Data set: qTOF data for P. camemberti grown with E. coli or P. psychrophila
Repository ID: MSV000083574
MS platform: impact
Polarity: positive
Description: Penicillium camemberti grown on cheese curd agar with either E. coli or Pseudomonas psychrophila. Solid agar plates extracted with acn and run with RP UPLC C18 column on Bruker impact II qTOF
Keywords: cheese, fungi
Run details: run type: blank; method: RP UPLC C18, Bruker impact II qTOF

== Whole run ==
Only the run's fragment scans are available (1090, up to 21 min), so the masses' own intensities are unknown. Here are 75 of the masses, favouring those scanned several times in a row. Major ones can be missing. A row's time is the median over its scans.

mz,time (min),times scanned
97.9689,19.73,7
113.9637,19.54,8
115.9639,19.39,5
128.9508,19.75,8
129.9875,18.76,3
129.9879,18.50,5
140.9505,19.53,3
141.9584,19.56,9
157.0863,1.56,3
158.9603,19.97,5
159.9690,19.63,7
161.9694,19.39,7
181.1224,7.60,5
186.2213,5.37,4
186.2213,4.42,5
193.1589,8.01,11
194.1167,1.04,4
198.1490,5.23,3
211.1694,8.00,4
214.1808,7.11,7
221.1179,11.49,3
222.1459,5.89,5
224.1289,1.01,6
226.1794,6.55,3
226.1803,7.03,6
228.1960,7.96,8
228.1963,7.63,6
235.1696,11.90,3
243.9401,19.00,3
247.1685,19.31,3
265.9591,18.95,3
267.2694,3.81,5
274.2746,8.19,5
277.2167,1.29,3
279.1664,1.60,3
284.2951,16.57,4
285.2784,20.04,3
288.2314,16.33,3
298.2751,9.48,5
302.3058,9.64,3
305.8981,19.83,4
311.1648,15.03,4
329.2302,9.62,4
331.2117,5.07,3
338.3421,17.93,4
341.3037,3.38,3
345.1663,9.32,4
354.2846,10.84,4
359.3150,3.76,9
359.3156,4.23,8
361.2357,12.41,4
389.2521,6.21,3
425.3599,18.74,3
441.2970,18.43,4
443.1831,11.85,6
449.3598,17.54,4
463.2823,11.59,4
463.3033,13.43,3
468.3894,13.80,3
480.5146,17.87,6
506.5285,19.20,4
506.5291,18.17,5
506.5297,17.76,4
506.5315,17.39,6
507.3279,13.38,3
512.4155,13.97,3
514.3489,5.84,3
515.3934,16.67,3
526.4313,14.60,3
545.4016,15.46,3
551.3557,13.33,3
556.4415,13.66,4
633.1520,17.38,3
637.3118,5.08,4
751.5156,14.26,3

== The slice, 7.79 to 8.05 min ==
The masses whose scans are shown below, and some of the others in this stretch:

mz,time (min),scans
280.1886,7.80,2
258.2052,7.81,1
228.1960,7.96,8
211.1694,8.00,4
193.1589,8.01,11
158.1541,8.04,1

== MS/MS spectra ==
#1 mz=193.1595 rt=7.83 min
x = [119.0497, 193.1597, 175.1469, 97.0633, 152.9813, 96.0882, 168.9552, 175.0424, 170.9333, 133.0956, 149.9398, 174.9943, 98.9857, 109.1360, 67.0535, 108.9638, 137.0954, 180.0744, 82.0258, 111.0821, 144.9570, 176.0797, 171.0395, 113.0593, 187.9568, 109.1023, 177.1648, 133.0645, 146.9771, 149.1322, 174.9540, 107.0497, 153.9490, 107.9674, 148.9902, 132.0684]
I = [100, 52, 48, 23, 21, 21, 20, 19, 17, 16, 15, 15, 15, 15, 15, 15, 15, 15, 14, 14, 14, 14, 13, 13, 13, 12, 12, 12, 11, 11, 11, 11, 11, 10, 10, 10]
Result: Tentative composition C13H21O+. A better scan would help confirm this.

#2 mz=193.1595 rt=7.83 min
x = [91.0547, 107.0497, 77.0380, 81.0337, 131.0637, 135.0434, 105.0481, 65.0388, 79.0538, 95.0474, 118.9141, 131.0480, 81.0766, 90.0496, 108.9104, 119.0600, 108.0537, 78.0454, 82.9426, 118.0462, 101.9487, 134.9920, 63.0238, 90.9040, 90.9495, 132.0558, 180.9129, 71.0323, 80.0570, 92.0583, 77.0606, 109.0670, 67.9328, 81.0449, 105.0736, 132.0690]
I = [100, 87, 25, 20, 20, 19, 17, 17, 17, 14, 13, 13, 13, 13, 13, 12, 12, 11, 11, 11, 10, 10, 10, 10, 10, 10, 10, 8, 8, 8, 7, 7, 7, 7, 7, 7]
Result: Tentative composition C13H21O+. Confidence 0.85.
Peak assignments: 63.0238 = C5H3+; 65.0388 = C5H5+; 77.0380 = C6H5+; 79.0538 = C6H7+; 81.0337 = C5H5O+; 91.0547 = C7H7+; 107.0497 = C7H7O+ loss of C6H14

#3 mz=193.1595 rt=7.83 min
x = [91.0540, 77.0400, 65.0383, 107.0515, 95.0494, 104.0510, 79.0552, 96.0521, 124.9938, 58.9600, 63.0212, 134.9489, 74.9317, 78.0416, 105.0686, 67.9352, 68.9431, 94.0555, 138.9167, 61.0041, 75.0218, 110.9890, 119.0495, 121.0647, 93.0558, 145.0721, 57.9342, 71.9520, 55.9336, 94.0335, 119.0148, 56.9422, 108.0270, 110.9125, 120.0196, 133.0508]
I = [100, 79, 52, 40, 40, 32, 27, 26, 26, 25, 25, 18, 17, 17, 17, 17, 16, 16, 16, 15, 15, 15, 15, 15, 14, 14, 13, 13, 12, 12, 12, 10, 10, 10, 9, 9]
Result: Tentative composition C13H21O+. Much of the strong signal is not assigned to this ion.

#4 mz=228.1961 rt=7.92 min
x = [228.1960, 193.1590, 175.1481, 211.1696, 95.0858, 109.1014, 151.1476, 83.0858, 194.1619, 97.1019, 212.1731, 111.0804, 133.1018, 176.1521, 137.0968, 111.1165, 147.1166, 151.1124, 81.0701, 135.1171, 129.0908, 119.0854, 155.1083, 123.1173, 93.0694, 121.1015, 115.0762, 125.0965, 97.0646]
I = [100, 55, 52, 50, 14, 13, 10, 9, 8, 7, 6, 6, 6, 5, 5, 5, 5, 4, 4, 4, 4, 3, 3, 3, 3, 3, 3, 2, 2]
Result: The ion is C13H26NO2+. Confidence 1.00. Class: Fatty Acyls.
Peak assignments: 81.0701 = C6H9+; 83.0858 = C6H11+; 93.0694 = C7H9+; 95.0858 = C7H11+; 97.0646 = C6H9O+; 97.1019 = C7H13+; 109.1014 = C8H13+; 111.0804 = C7H11O+; 111.1165 = C8H15+; 115.0762 = C6H11O2+; 119.0854 = C9H11+; 121.1015 = C9H13+; 123.1173 = C9H15+; 125.0965 = C8H13O+; 129.0908 = C7H13O2+ loss of C6H13N; 133.1018 = C10H13+; 135.1171 = C10H15+; 147.1166 = C11H15+; 151.1124 = C10H15O+; 151.1476 = C11H19+ loss of C2H7NO2; 175.1481 = C13H19+ loss of 2 H2O + NH3; 193.1590 = C13H21O+ loss of H2O + NH3; 211.1696 = C13H23O2+ loss of NH3; 228.1960 = precursor

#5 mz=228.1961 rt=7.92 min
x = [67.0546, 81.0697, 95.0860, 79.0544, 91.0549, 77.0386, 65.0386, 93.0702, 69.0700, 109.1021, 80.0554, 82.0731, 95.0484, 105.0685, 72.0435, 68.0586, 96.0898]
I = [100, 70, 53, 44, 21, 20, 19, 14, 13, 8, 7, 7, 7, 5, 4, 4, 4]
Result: Tentative composition C13H26NO2+. A better scan would help confirm this. Confidence 0.86.
Peak assignments: 65.0386 = C5H5+; 67.0546 = C5H7+; 69.0700 = C5H9+; 72.0435 = C3H6NO+; 77.0386 = C6H5+; 79.0544 = C6H7+; 81.0697 = C6H9+; 91.0549 = C7H7+; 93.0702 = C7H9+; 95.0484 = C6H7O+; 95.0860 = C7H11+; 109.1021 = C8H13+

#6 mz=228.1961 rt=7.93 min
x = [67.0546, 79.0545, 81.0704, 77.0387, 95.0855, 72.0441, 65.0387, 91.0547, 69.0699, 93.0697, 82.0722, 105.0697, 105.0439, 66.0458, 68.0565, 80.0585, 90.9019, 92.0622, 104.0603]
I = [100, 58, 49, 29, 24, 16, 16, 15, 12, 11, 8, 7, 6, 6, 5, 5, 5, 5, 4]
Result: C13H26NO2+; most likely C13H25NO2 as [M+H]+. No structure assigned. A better scan would help confirm this. Confidence 0.77.
Peak assignments: 65.0387 = C5H5+; 67.0546 = C5H7+; 69.0699 = C5H9+; 72.0441 = C3H6NO+; 77.0387 = C6H5+; 79.0545 = C6H7+; 81.0704 = C6H9+; 91.0547 = C7H7+; 93.0697 = C7H9+; 95.0855 = C7H11+; 105.0697 = C8H9+

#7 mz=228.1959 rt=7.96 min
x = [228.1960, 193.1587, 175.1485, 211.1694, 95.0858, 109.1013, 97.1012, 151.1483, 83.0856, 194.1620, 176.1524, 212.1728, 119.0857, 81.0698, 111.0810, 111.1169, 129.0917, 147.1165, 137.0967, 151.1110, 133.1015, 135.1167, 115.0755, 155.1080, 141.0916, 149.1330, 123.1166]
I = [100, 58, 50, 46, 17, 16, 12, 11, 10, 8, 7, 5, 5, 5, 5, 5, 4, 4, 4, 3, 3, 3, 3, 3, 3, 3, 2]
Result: The ion is C13H26NO2+. Confidence 1.00. Class: Fatty Acyls.
Peak assignments: 81.0698 = C6H9+; 83.0856 = C6H11+; 95.0858 = C7H11+; 97.1012 = C7H13+; 109.1013 = C8H13+; 111.0810 = C7H11O+; 111.1169 = C8H15+; 115.0755 = C6H11O2+; 119.0857 = C9H11+; 123.1166 = C9H15+; 129.0917 = C7H13O2+ loss of C6H13N; 133.1015 = C10H13+; 135.1167 = C10H15+; 141.0916 = C8H13O2+ loss of C5H13N; 147.1165 = C11H15+; 149.1330 = C11H17+; 151.1110 = C10H15O+; 151.1483 = C11H19+ loss of C2H7NO2; 175.1485 = C13H19+ loss of 2 H2O + NH3; 193.1587 = C13H21O+ loss of H2O + NH3; 211.1694 = C13H23O2+ loss of NH3; 228.1960 = precursor

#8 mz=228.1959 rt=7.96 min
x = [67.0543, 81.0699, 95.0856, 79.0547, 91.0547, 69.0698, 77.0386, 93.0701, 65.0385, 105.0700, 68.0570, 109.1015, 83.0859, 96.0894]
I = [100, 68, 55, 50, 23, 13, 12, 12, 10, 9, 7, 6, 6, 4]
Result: Tentative composition C13H26NO2+. A better scan would help confirm this. Confidence 0.88.
Peak assignments: 65.0385 = C5H5+; 67.0543 = C5H7+; 69.0698 = C5H9+; 77.0386 = C6H5+; 79.0547 = C6H7+; 81.0699 = C6H9+; 83.0859 = C6H11+; 91.0547 = C7H7+; 93.0701 = C7H9+; 95.0856 = C7H11+; 105.0700 = C8H9+; 109.1015 = C8H13+

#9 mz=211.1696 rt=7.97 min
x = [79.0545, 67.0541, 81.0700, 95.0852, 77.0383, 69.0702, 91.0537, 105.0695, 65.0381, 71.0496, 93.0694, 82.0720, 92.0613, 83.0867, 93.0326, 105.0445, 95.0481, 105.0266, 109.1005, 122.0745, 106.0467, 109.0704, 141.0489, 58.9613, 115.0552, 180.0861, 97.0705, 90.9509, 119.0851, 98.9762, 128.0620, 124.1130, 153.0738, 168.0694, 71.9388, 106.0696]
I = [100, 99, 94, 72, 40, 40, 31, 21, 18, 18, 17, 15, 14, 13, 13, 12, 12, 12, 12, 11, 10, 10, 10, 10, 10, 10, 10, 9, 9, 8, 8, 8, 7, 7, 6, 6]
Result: The ion is C13H23O2+. Confidence 0.98.
Peak assignments: 65.0381 = C5H5+; 67.0541 = C5H7+; 69.0702 = C5H9+; 71.0496 = C4H7O+; 77.0383 = C6H5+; 79.0545 = C6H7+; 81.0700 = C6H9+; 91.0537 = C7H7+; 92.0613 = C7H8+•; 93.0326 = C6H5O+; 93.0694 = C7H9+; 95.0852 = C7H11+; 105.0695 = C8H9+; 109.1005 = C8H13+

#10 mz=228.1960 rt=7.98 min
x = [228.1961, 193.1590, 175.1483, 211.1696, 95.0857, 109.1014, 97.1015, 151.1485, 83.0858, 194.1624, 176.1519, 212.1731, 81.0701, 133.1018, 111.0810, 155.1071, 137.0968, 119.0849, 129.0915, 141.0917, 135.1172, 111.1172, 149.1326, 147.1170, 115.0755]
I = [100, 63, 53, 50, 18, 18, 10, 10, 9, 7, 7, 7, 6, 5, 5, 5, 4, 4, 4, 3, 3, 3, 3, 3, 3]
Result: The ion is C13H26NO2+. Confidence 1.00.
Peak assignments: 81.0701 = C6H9+; 83.0858 = C6H11+; 95.0857 = C7H11+; 97.1015 = C7H13+; 109.1014 = C8H13+; 111.0810 = C7H11O+; 111.1172 = C8H15+; 115.0755 = C6H11O2+; 119.0849 = C9H11+; 129.0915 = C7H13O2+ loss of C6H13N; 133.1018 = C10H13+; 135.1172 = C10H15+; 141.0917 = C8H13O2+ loss of C5H13N; 147.1170 = C11H15+; 149.1326 = C11H17+; 151.1485 = C11H19+ loss of C2H7NO2; 155.1071 = C9H15O2+ loss of C4H11N; 175.1483 = C13H19+ loss of 2 H2O + NH3; 193.1590 = C13H21O+ loss of H2O + NH3; 211.1696 = C13H23O2+ loss of NH3; 228.1961 = precursor

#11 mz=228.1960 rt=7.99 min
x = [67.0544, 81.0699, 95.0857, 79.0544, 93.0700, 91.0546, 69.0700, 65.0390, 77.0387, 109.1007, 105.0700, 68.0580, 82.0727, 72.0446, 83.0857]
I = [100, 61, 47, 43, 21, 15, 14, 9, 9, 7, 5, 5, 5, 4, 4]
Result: The ion is C13H26NO2+. Confidence 1.00.
Peak assignments: 65.0390 = C5H5+; 67.0544 = C5H7+; 69.0700 = C5H9+; 72.0446 = C3H6NO+; 77.0387 = C6H5+; 79.0544 = C6H7+; 81.0699 = C6H9+; 83.0857 = C6H11+; 91.0546 = C7H7+; 93.0700 = C7H9+; 95.0857 = C7H11+; 105.0700 = C8H9+; 109.1007 = C8H13+

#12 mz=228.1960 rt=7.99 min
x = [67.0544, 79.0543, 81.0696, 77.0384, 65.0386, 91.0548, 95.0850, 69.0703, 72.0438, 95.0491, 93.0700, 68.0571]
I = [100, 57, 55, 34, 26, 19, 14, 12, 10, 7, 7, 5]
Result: C13H26NO2+; most likely C13H25NO2 as [M+H]+. No structure assigned. Confidence 0.83.
Peak assignments: 65.0386 = C5H5+; 67.0544 = C5H7+; 69.0703 = C5H9+; 72.0438 = C3H6NO+; 77.0384 = C6H5+; 79.0543 = C6H7+; 81.0696 = C6H9+; 91.0548 = C7H7+; 93.0700 = C7H9+; 95.0491 = C6H7O+; 95.0850 = C7H11+

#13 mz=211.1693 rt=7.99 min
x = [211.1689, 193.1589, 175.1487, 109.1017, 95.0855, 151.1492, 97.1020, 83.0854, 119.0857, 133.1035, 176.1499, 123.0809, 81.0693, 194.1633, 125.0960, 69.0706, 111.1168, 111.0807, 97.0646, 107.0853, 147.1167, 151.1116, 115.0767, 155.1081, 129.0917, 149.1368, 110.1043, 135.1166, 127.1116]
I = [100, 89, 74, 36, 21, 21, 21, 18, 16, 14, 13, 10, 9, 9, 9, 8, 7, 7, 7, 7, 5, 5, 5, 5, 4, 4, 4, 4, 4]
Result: The ion is C13H23O2+. Confidence 1.00.
Peak assignments: 69.0706 = C5H9+; 81.0693 = C6H9+; 83.0854 = C6H11+; 95.0855 = C7H11+; 97.0646 = C6H9O+; 97.1020 = C7H13+; 107.0853 = C8H11+; 109.1017 = C8H13+; 111.0807 = C7H11O+; 111.1168 = C8H15+; 123.0809 = C8H11O+ loss of C5H12O; 125.0960 = C8H13O+ loss of C5H10O; 127.1116 = C8H15O+ loss of C5H8O; 129.0917 = C7H13O2+ loss of C6H10; 135.1166 = C10H15+ loss of C3H8O2; 147.1167 = C11H15+; 151.1116 = C10H15O+ loss of C3H8O; 151.1492 = C11H19+ loss of C2H4O2; 175.1487 = C13H19+ loss of 2 H2O; 193.1589 = C13H21O+ loss of H2O; 211.1689 = precursor

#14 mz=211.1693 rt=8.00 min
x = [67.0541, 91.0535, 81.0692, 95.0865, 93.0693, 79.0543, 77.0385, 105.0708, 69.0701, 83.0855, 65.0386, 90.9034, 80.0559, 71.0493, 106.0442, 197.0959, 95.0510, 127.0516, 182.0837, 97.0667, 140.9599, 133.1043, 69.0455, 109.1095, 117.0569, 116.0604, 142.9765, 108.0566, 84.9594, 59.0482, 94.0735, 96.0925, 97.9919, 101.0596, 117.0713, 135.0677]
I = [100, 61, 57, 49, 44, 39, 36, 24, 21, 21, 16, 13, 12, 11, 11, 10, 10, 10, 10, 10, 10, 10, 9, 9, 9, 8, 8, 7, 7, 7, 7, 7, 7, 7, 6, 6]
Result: The ion is C13H23O2+. Confidence 0.97.
Peak assignments: 59.0482 = C3H7O+; 65.0386 = C5H5+; 67.0541 = C5H7+; 69.0701 = C5H9+; 71.0493 = C4H7O+; 77.0385 = C6H5+; 79.0543 = C6H7+; 81.0692 = C6H9+; 83.0855 = C6H11+; 91.0535 = C7H7+; 93.0693 = C7H9+; 95.0865 = C7H11+; 101.0596 = C5H9O2+; 105.0708 = C8H9+
Possible structures for C13H22O2 [M+H]+ (probability): Terpinyl propionate, CCC(=O)OC(C)(C)C1CC=C(C)CC1 0.23; none of these 0.77

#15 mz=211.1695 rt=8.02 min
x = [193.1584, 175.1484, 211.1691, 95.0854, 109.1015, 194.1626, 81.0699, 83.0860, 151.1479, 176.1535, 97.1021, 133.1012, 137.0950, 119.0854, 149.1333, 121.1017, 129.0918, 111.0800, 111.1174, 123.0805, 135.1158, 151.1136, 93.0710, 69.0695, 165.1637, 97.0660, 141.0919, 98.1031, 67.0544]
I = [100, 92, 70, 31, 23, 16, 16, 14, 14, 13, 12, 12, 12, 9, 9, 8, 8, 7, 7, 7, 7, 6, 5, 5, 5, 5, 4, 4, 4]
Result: The ion is C13H23O2+. Confidence 1.00.
Peak assignments: 67.0544 = C5H7+; 69.0695 = C5H9+; 81.0699 = C6H9+; 83.0860 = C6H11+; 95.0854 = C7H11+; 97.1021 = C7H13+; 109.1015 = C8H13+; 111.0800 = C7H11O+; 111.1174 = C8H15+; 121.1017 = C9H13+ loss of C4H10O2; 123.0805 = C8H11O+ loss of C5H12O; 129.0918 = C7H13O2+ loss of C6H10; 133.1012 = C10H13+; 141.0919 = C8H13O2+ loss of C5H10; 149.1333 = C11H17+ loss of C2H6O2; 151.1479 = C11H19+ loss of C2H4O2; 165.1637 = C12H21+ loss of CH2O2; 175.1484 = C13H19+ loss of 2 H2O; 193.1584 = C13H21O+ loss of H2O; 211.1691 = precursor

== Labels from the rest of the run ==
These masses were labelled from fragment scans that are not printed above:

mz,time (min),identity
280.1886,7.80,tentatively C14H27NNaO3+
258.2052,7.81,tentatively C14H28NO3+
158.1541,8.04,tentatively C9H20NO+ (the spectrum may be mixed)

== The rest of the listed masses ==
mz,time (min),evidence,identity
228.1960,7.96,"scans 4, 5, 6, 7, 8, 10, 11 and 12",probably C13H25NO2 [M+H]+
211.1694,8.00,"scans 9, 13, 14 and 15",C13H23O2+
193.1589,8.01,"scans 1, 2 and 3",tentatively C13H21O+